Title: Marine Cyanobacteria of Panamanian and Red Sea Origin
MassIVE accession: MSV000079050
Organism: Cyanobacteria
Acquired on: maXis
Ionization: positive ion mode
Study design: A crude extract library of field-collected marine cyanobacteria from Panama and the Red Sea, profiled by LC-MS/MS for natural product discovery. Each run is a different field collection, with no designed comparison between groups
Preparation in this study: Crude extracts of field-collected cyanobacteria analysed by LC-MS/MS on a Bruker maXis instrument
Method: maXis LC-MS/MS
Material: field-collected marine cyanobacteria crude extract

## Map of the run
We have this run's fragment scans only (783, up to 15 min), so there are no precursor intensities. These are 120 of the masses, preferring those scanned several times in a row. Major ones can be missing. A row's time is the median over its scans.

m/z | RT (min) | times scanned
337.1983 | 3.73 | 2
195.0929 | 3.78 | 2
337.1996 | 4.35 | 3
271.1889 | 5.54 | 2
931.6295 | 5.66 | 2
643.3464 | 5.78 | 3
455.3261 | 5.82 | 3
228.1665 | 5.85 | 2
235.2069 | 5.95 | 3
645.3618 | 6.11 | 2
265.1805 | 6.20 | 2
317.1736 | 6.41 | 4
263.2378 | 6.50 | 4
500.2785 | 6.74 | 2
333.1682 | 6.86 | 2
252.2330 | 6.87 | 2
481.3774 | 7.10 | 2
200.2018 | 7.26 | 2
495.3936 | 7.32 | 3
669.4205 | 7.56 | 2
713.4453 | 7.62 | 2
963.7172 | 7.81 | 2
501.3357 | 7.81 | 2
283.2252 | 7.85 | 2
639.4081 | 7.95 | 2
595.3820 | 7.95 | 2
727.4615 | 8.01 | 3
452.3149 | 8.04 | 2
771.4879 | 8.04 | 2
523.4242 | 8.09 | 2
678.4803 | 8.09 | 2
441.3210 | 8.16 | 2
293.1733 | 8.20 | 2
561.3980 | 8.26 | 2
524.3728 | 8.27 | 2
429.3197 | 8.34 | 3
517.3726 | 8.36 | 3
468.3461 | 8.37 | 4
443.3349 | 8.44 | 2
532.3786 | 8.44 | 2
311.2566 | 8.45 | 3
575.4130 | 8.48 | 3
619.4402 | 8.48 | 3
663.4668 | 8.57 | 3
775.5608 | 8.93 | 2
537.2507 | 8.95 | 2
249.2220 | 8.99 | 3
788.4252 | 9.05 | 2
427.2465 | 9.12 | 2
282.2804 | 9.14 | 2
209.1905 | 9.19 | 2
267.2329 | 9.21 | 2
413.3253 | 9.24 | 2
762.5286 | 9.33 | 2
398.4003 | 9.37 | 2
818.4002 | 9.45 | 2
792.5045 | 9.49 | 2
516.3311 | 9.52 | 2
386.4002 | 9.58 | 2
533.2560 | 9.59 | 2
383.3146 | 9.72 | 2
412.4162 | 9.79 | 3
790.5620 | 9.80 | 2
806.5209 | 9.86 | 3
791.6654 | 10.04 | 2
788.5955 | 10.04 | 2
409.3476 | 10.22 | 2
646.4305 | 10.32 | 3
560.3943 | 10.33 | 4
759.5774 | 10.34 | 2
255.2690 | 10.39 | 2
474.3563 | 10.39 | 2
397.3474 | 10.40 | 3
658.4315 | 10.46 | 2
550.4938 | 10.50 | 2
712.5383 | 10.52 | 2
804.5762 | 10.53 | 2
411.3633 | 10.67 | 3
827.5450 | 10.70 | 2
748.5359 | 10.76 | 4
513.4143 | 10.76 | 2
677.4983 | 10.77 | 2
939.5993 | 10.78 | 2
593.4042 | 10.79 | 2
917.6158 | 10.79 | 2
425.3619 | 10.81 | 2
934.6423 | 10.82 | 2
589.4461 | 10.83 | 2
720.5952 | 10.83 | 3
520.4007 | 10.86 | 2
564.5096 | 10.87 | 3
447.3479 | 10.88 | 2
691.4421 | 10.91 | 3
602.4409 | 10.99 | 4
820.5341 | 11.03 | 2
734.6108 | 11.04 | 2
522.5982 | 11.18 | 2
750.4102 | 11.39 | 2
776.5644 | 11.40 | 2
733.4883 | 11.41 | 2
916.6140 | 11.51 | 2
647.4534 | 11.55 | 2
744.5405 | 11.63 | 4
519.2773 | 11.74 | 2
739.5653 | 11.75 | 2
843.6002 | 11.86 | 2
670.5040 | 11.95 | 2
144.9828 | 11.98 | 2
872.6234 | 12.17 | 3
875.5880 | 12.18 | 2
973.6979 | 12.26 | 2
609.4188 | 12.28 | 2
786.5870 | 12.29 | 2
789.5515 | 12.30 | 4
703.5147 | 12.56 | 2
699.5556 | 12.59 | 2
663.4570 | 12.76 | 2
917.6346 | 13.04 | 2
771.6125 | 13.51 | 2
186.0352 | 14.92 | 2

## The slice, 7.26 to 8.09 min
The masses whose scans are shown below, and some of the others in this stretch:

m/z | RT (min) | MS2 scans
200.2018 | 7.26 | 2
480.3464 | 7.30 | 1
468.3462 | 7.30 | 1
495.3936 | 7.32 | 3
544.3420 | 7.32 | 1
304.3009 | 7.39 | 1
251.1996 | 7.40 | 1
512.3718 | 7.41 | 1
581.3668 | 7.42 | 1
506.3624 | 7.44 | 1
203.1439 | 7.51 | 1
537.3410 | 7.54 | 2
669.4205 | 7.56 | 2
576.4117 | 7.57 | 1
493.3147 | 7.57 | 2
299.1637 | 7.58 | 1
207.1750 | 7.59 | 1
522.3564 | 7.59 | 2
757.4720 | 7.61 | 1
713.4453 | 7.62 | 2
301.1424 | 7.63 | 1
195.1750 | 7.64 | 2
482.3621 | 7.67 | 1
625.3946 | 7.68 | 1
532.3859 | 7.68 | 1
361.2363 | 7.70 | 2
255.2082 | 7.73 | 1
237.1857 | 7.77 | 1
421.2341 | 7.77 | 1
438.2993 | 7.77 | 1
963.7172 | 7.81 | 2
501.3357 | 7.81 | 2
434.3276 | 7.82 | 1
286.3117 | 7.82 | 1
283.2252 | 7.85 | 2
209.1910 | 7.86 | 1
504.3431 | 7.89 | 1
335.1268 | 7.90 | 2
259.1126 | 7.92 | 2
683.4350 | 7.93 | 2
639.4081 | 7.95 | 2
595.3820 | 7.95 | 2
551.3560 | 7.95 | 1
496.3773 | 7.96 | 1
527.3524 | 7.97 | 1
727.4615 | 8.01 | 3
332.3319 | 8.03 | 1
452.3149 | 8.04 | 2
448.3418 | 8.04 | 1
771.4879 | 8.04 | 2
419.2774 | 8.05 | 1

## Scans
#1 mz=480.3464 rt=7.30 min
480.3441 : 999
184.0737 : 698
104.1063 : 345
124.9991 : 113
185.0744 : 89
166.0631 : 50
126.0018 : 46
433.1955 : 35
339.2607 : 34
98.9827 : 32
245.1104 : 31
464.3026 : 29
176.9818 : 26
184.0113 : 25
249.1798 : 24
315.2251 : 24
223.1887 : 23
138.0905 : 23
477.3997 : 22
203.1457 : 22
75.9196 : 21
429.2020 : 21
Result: Likely formula C24H50NO6P ([M+H]+, ion C24H51NO6P+). Confidence 0.94. Class: Glycerophospholipids.
Annotated peaks:
480.3441 C24H51NO6P+ (precursor)
166.0631 C5H13NO3P+
124.9991 C2H6O4P+
104.1063 C5H14NO+
98.9827 H4O4P+

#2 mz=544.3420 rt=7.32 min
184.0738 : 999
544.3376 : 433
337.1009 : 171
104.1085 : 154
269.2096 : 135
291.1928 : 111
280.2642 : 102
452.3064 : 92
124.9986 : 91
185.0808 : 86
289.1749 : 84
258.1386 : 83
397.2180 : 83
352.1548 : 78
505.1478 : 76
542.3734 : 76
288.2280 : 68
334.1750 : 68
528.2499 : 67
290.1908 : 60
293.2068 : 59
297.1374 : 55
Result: Likely formula C28H50NO7P ([M+H]+, ion C28H51NO7P+). Confidence 0.72.
Annotated peaks:
544.3376 C28H51NO7P+ (precursor)
352.1548 C14H27NO7P+
334.1750 C15H29NO5P+
291.1928 C18H27O3+
280.2642 C18H34NO+
269.2096 C16H29O3+
185.0808 C9H13O4+
124.9986 C2H6O4P+
104.1085 C5H14NO+

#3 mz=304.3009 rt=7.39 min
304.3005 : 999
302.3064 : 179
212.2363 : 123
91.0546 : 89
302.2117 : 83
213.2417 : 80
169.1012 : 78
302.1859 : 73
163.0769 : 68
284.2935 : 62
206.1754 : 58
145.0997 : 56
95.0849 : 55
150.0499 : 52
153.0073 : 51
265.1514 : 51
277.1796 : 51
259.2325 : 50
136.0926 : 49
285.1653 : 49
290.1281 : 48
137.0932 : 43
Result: Ion formula probably C21H38N+.

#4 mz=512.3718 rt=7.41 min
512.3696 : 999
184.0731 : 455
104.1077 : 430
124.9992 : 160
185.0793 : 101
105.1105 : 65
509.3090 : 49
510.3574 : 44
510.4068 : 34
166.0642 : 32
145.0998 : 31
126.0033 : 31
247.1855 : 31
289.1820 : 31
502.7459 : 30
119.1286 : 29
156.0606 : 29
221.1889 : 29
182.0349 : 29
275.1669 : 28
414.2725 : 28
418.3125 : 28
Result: Ion formula probably C25H55NO7P+. Confidence 0.60. Class: Glycerophospholipids.
Annotated peaks:
512.3696 C25H55NO7P+ (precursor)
221.1889 C15H25O+
145.0998 C11H13+
124.9992 C2H6O4P+
104.1077 C5H14NO+
Chance of each structure for C25H54NO7P [M+H]+:
1-O-(2-methoxyhexadecyl)-glycerol-3-phosphocholine, CCCCCCCCCCCCCCC(COCC(O)COP(=O)([O-])OCC[N+](C)(C)C)OC: 29%
CCCCCCCCCCCCCCCCCOCC(COP(=O)([O-])OCC[N+](C)(C)C)OO: 5%
CCCCCCCCCCCCCCCC(C)(O)OCC(O)COP(=O)([O-])OCC[N+](C)(C)C: 4%
not listed: 62%

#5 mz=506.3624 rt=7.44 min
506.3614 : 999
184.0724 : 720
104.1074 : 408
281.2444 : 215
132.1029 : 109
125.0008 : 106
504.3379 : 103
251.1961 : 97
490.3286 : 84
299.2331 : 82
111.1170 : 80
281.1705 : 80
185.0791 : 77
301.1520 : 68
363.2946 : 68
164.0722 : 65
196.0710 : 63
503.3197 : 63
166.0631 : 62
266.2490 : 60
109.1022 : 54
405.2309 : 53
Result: Likely formula C26H52NO6P ([M+H]+, ion C26H53NO6P+). Confidence 0.84.
Annotated peaks:
506.3614 C26H53NO6P+ (precursor)
490.3286 C25H49NO6P+ (loss of CH4)
281.2444 C18H33O2+
266.2490 C17H32NO+
166.0631 C5H13NO3P+
164.0722 C9H10NO2+
132.1029 C6H14NO2+
125.0008 C2H6O4P+
111.1170 C8H15+
109.1022 C8H13+
104.1074 C5H14NO+

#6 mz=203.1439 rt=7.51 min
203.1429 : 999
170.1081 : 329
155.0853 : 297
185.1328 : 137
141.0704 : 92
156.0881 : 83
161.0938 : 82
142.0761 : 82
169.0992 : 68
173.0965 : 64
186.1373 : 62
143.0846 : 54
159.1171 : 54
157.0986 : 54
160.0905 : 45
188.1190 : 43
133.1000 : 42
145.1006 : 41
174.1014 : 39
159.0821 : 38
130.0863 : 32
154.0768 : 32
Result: Likely formula C14H18O ([M+H]+, ion C14H19O+). Confidence 0.76.
Annotated peaks:
203.1429 C14H19O+ (precursor)
185.1328 C14H17+ (loss of H2O)
173.0965 C12H13O+ (loss of C2H6)
169.0992 C13H13+
159.1171 C12H15+ (loss of C2H4O)
159.0821 C11H11O+ (loss of C3H8)
155.0853 C12H11+
145.1006 C11H13+ (loss of C3H6O)
143.0846 C11H11+ (loss of C3H8O)
141.0704 C11H9+
133.1000 C10H13+ (loss of C4H6O)

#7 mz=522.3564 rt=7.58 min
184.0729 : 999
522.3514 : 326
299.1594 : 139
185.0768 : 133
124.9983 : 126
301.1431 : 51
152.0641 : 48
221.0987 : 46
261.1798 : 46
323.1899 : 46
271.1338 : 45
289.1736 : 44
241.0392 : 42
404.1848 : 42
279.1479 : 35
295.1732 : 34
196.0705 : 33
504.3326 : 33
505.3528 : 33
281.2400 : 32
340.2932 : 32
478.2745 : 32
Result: Ion formula C26H53NO7P+; adduct and structure open. Confidence 1.00. Class: Glycerophospholipids.
Annotated peaks:
522.3514 C26H53NO7P+ (precursor)
301.1431 C11H26O7P+
299.1594 C12H28O6P+
221.0987 C16H13O+
124.9983 C2H6O4P+

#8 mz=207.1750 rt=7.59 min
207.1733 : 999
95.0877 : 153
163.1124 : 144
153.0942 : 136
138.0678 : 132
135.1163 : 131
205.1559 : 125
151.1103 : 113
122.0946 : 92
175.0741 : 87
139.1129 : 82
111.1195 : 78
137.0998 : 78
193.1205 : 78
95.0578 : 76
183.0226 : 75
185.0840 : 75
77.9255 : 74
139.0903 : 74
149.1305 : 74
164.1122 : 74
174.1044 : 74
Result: Ion formula probably C14H23O+. Possibly formed in the source.

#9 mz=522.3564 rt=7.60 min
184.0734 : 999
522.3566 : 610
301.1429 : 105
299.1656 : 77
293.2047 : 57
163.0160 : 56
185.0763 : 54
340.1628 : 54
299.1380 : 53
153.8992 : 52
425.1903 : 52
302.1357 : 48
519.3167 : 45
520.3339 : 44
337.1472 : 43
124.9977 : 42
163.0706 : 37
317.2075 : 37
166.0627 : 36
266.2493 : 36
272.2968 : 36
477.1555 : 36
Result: Ion formula C26H53NO7P+; adduct and structure open. Confidence 0.99. Class: Glycerophospholipids.
Annotated peaks:
522.3566 C26H53NO7P+ (precursor)
302.1357 C10H25NO7P+
301.1429 C11H26O7P+

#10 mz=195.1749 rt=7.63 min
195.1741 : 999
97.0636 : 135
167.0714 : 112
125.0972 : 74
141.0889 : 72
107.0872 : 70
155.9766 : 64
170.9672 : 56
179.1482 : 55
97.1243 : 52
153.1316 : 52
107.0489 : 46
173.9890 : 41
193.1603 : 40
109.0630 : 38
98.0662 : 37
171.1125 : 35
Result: Ion formula probably C13H23O+.

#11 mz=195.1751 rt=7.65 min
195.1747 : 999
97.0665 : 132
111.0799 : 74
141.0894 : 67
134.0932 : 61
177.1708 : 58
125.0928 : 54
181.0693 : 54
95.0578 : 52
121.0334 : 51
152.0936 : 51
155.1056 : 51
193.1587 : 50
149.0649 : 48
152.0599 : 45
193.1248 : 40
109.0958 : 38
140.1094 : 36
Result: Ion formula probably C13H23O+.

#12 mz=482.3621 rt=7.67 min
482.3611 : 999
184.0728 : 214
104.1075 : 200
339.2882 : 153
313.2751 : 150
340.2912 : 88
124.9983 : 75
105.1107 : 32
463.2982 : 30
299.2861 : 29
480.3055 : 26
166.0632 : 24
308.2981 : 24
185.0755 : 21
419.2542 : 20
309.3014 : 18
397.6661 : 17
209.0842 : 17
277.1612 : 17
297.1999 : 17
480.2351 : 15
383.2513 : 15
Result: A weak lead: LPC O-16:0, C24H52NO6P, [M+H]+. Confidence 0.69.
Annotated peaks:
482.3611 C24H53NO6P+ (precursor)
339.2882 C21H39O3+
313.2751 C19H37O3+
124.9983 C2H6O4P+
104.1075 C5H14NO+

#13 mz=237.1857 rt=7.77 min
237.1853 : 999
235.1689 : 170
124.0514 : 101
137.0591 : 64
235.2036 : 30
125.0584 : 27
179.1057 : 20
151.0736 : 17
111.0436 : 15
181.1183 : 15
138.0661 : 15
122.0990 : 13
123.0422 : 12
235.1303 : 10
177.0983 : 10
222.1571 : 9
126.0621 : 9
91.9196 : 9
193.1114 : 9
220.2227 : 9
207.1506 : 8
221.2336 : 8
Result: Likely formula C15H24O2 ([M+H]+, ion C15H25O2+). Confidence 0.74.
Annotated peaks:
237.1853 C15H25O2+ (precursor)
179.1057 C11H15O2+ (loss of C4H10)
151.0736 C9H11O2+ (loss of C6H14)
137.0591 C8H9O2+
125.0584 C7H9O2+
123.0422 C7H7O2+
111.0436 C6H7O2+
Chance of each structure for C15H24O2 [M+H]+:
CCCCCCCCCc1cc(=O)cc(C)o1 (in silico): 5%
4-methyl-6-nonylpyran-2-one, CCCCCCCCCc1cc(C)cc(=O)o1: 5%
not listed: 90%

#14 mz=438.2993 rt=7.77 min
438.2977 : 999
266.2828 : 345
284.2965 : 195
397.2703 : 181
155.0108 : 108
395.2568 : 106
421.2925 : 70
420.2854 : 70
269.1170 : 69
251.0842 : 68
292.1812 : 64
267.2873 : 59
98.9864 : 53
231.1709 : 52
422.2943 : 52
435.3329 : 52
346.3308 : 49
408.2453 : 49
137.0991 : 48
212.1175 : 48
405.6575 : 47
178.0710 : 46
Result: Ion formula probably C21H45NO6P+. Confidence 0.62.
Annotated peaks:
438.2977 C21H45NO6P+ (precursor)
420.2854 C21H43NO5P+ (loss of H2O)
397.2703 C19H42O6P+ (loss of C2H3N)
395.2568 C19H40O6P+ (loss of C2H5N)
346.3308 C20H44NO3+ (loss of CHO3P)
284.2965 C18H38NO+
269.1170 C10H22O6P+
266.2828 C18H36N+
155.0108 C3H8O5P+

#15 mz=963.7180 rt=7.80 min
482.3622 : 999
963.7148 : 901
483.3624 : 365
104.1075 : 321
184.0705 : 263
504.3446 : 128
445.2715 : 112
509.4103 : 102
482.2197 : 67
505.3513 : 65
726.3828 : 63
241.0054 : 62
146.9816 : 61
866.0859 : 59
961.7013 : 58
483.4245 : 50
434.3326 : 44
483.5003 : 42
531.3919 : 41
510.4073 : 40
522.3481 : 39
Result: Ion formula probably C48H105N2O12P2+. Confidence 0.85. Class: Glycerophospholipids.
Annotated peaks:
963.7148 C48H105N2O12P2+ (precursor)
531.3919 C26H61O6P2+
104.1075 C5H14NO+

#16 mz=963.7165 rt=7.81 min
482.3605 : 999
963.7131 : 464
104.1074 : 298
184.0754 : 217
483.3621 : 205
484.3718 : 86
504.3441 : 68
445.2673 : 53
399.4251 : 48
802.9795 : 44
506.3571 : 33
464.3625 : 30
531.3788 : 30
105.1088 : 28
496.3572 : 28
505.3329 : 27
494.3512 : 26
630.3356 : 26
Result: Ion formula probably C48H105N2O12P2+. Confidence 0.89. Class: Glycerophospholipids.
Annotated peaks:
963.7131 C48H105N2O12P2+ (precursor)
104.1074 C5H14NO+

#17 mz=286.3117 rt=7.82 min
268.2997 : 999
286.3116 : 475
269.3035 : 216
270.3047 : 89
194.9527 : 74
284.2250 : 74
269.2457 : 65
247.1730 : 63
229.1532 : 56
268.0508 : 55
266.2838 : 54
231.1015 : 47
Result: Likely formula C18H39NO ([M+H]+, ion C18H40NO+). Confidence 0.97.
Annotated peaks:
286.3116 C18H40NO+ (precursor)
268.2997 C18H38N+ (loss of H2O)

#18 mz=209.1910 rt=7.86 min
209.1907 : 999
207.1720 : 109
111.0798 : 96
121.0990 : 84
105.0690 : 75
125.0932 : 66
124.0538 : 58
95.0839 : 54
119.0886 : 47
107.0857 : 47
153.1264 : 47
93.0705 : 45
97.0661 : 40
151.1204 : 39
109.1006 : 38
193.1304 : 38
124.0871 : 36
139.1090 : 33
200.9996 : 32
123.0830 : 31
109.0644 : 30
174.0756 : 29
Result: Ion formula probably C14H25O+.

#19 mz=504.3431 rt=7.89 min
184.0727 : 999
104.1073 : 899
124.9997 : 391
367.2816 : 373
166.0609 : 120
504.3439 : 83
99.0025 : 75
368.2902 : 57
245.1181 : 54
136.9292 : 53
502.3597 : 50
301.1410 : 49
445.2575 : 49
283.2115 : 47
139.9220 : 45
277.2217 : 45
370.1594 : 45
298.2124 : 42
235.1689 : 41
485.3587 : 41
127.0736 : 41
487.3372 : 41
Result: Ion formula probably C26H51NO6P+. Confidence 0.60. Class: Glycerophospholipids.
Annotated peaks:
504.3439 C26H51NO6P+ (precursor)
368.2902 C18H43NO4P+
298.2124 C13H33NO4P+
245.1181 C15H17O3+
235.1689 C15H23O2+
166.0609 C5H13NO3P+
127.0736 C7H11O2+
124.9997 C2H6O4P+
104.1073 C5H14NO+

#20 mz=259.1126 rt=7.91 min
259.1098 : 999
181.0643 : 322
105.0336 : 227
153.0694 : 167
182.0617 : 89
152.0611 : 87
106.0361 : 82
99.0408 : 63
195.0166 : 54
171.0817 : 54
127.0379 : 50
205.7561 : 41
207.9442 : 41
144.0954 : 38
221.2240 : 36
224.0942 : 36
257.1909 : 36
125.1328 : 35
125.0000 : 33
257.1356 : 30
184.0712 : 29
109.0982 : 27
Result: Ion formula probably C19H15O+. Confidence 0.58.
Annotated peaks:
259.1098 C19H15O+ (precursor)
181.0643 C13H9O+ (loss of C6H6)
171.0817 C12H11O+ (loss of C7H4)
153.0694 C12H9+
105.0336 C7H5O+
Chance of each structure for C19H14O [M+H]+:
O=C(c1ccccc1)c1ccc(-c2ccccc2)cc1: 38%
not listed: 62%

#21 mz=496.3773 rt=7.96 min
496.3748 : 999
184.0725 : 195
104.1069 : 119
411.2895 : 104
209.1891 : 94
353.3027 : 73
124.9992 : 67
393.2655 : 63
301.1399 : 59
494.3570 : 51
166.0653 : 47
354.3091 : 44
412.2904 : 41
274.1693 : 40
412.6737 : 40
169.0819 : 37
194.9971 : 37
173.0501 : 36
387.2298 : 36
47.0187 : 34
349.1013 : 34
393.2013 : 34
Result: Ion formula probably C25H55NO6P+. Confidence 0.82.
Annotated peaks:
496.3748 C25H55NO6P+ (precursor)
411.2895 C20H44O6P+ (loss of C5H11N)
353.3027 C22H41O3+
209.1891 C14H25O+
124.9992 C2H6O4P+
104.1069 C5H14NO+

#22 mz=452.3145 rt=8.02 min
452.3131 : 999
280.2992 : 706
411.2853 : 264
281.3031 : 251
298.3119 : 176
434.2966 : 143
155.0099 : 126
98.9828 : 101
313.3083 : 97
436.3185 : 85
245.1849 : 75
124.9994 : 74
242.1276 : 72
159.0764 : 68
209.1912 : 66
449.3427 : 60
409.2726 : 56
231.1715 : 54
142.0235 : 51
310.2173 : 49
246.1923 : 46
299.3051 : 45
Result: Ion formula probably C22H47NO6P+. Confidence 0.60.
Annotated peaks:
452.3131 C22H47NO6P+ (precursor)
411.2853 C20H44O6P+ (loss of C2H3N)
409.2726 C20H42O6P+ (loss of C2H5N)
313.3083 C20H41O2+
310.2173 C14H33NO4P+
298.3119 C19H40NO+
280.2992 C19H38N+
209.1912 C14H25O+
155.0099 C3H8O5P+
124.9994 C2H6O4P+
98.9828 H4O4P+

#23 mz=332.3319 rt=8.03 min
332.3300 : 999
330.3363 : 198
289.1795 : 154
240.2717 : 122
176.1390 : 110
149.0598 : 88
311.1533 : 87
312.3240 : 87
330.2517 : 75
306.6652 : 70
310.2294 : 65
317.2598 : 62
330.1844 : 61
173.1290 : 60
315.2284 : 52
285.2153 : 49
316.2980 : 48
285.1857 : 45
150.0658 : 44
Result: Ion formula probably C23H42N+. A better scan would help confirm this.

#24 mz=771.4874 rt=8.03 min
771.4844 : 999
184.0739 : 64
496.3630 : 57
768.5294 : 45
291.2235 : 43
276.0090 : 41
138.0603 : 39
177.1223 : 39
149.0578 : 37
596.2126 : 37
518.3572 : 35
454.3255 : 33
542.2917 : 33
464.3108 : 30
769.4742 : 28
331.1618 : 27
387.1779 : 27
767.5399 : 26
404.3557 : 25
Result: A weak lead: PS 34:5, C40H68NO10P, [M+NH4]+. A better scan would help confirm this. Confidence 0.67.
Annotated peaks:
771.4844 C40H72N2O10P+ (precursor)
518.3572 C27H53NO6P+
496.3630 C28H50NO6+
464.3108 C23H47NO6P+
404.3557 C26H46NO2+
177.1223 C7H17N2O3+

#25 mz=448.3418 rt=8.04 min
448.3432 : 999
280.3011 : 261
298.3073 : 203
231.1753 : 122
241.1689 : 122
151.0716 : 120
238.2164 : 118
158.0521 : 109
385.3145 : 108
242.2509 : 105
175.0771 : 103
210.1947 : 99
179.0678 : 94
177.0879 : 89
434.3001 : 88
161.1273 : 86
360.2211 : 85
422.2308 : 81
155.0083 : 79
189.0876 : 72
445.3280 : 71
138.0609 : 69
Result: Ion formula probably C27H46NO4+.

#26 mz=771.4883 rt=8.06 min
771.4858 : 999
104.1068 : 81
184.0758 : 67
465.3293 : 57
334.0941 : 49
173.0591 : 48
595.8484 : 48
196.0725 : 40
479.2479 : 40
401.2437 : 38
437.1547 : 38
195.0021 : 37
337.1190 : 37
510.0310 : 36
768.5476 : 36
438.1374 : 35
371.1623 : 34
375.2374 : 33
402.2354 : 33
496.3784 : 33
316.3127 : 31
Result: A weak lead: PS 34:5, C40H68NO10P, [M+NH4]+. A better scan would help confirm this. Confidence 0.65.
Annotated peaks:
771.4858 C40H72N2O10P+ (precursor)
479.2479 C21H40N2O8P+
437.1547 C18H30O10P+
334.0941 C16H16NO7+
196.0725 C6H15NO4P+
104.1068 C5H14NO+

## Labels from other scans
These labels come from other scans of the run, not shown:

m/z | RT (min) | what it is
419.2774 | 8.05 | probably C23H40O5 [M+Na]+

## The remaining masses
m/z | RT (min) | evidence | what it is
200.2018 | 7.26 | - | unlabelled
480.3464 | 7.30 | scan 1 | probably C24H50NO6P [M+H]+
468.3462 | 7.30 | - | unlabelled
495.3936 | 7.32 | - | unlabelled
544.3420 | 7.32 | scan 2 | probably C28H50NO7P [M+H]+
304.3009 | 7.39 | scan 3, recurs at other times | tentatively C21H38N+ (perhaps background, or a peak's tail)
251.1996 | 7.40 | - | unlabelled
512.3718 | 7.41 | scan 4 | tentatively C25H55NO7P+
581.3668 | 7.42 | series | probably a PEG-type polymer or detergent, one of a series with steps of C2H4O
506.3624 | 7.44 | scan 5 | probably C26H52NO6P [M+H]+
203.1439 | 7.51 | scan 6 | probably C14H18O [M+H]+
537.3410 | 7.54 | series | probably a PEG-type polymer or detergent, one of a series with steps of C2H4O
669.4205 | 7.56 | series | probably a PEG-type polymer or detergent, one of a series with steps of C2H4O
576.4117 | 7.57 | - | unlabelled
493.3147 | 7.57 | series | probably a PEG-type polymer or detergent, one of a series with steps of C2H4O
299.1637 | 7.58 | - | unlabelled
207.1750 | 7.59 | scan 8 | tentatively C14H23O+
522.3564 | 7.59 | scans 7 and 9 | C26H53NO7P+
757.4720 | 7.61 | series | probably a PEG-type polymer or detergent, one of a series with steps of C2H4O
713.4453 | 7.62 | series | probably a PEG-type polymer or detergent, one of a series with steps of C2H4O
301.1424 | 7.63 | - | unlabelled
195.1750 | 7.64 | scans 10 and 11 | tentatively C13H23O+
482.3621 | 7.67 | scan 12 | tentatively LPC O-16:0, C24H52NO6P [M+H]+
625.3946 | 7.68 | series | probably a PEG-type polymer or detergent, one of a series with steps of C2H4O
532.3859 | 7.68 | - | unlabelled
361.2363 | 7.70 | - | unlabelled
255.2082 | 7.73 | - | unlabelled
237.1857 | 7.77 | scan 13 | probably C15H24O2 [M+H]+
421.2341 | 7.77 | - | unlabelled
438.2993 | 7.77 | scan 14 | tentatively C21H45NO6P+
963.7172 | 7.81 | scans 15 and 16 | tentatively C48H105N2O12P2+
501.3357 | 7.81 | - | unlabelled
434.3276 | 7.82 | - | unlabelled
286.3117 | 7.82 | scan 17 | probably C18H39NO [M+H]+
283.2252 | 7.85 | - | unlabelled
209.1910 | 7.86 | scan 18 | tentatively C14H25O+
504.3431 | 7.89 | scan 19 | tentatively C26H51NO6P+
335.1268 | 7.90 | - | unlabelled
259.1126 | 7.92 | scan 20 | tentatively C19H15O+
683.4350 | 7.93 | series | probably a PEG-type polymer or detergent, one of a series with steps of C2H4O
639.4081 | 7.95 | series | probably a PEG-type polymer or detergent, one of a series with steps of C2H4O
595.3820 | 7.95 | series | probably a PEG-type polymer or detergent, one of a series with steps of C2H4O
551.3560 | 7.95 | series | probably a PEG-type polymer or detergent, one of a series with steps of C2H4O
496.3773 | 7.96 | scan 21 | tentatively C25H55NO6P+
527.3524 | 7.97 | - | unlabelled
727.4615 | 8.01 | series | probably a PEG-type polymer or detergent, one of a series with steps of C2H4O
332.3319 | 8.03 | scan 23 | tentatively C23H42N+
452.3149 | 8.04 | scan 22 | tentatively C22H47NO6P+
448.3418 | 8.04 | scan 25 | tentatively C27H46NO4+
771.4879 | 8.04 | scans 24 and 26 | tentatively PS 34:5, C40H68NO10P [M+NH4]+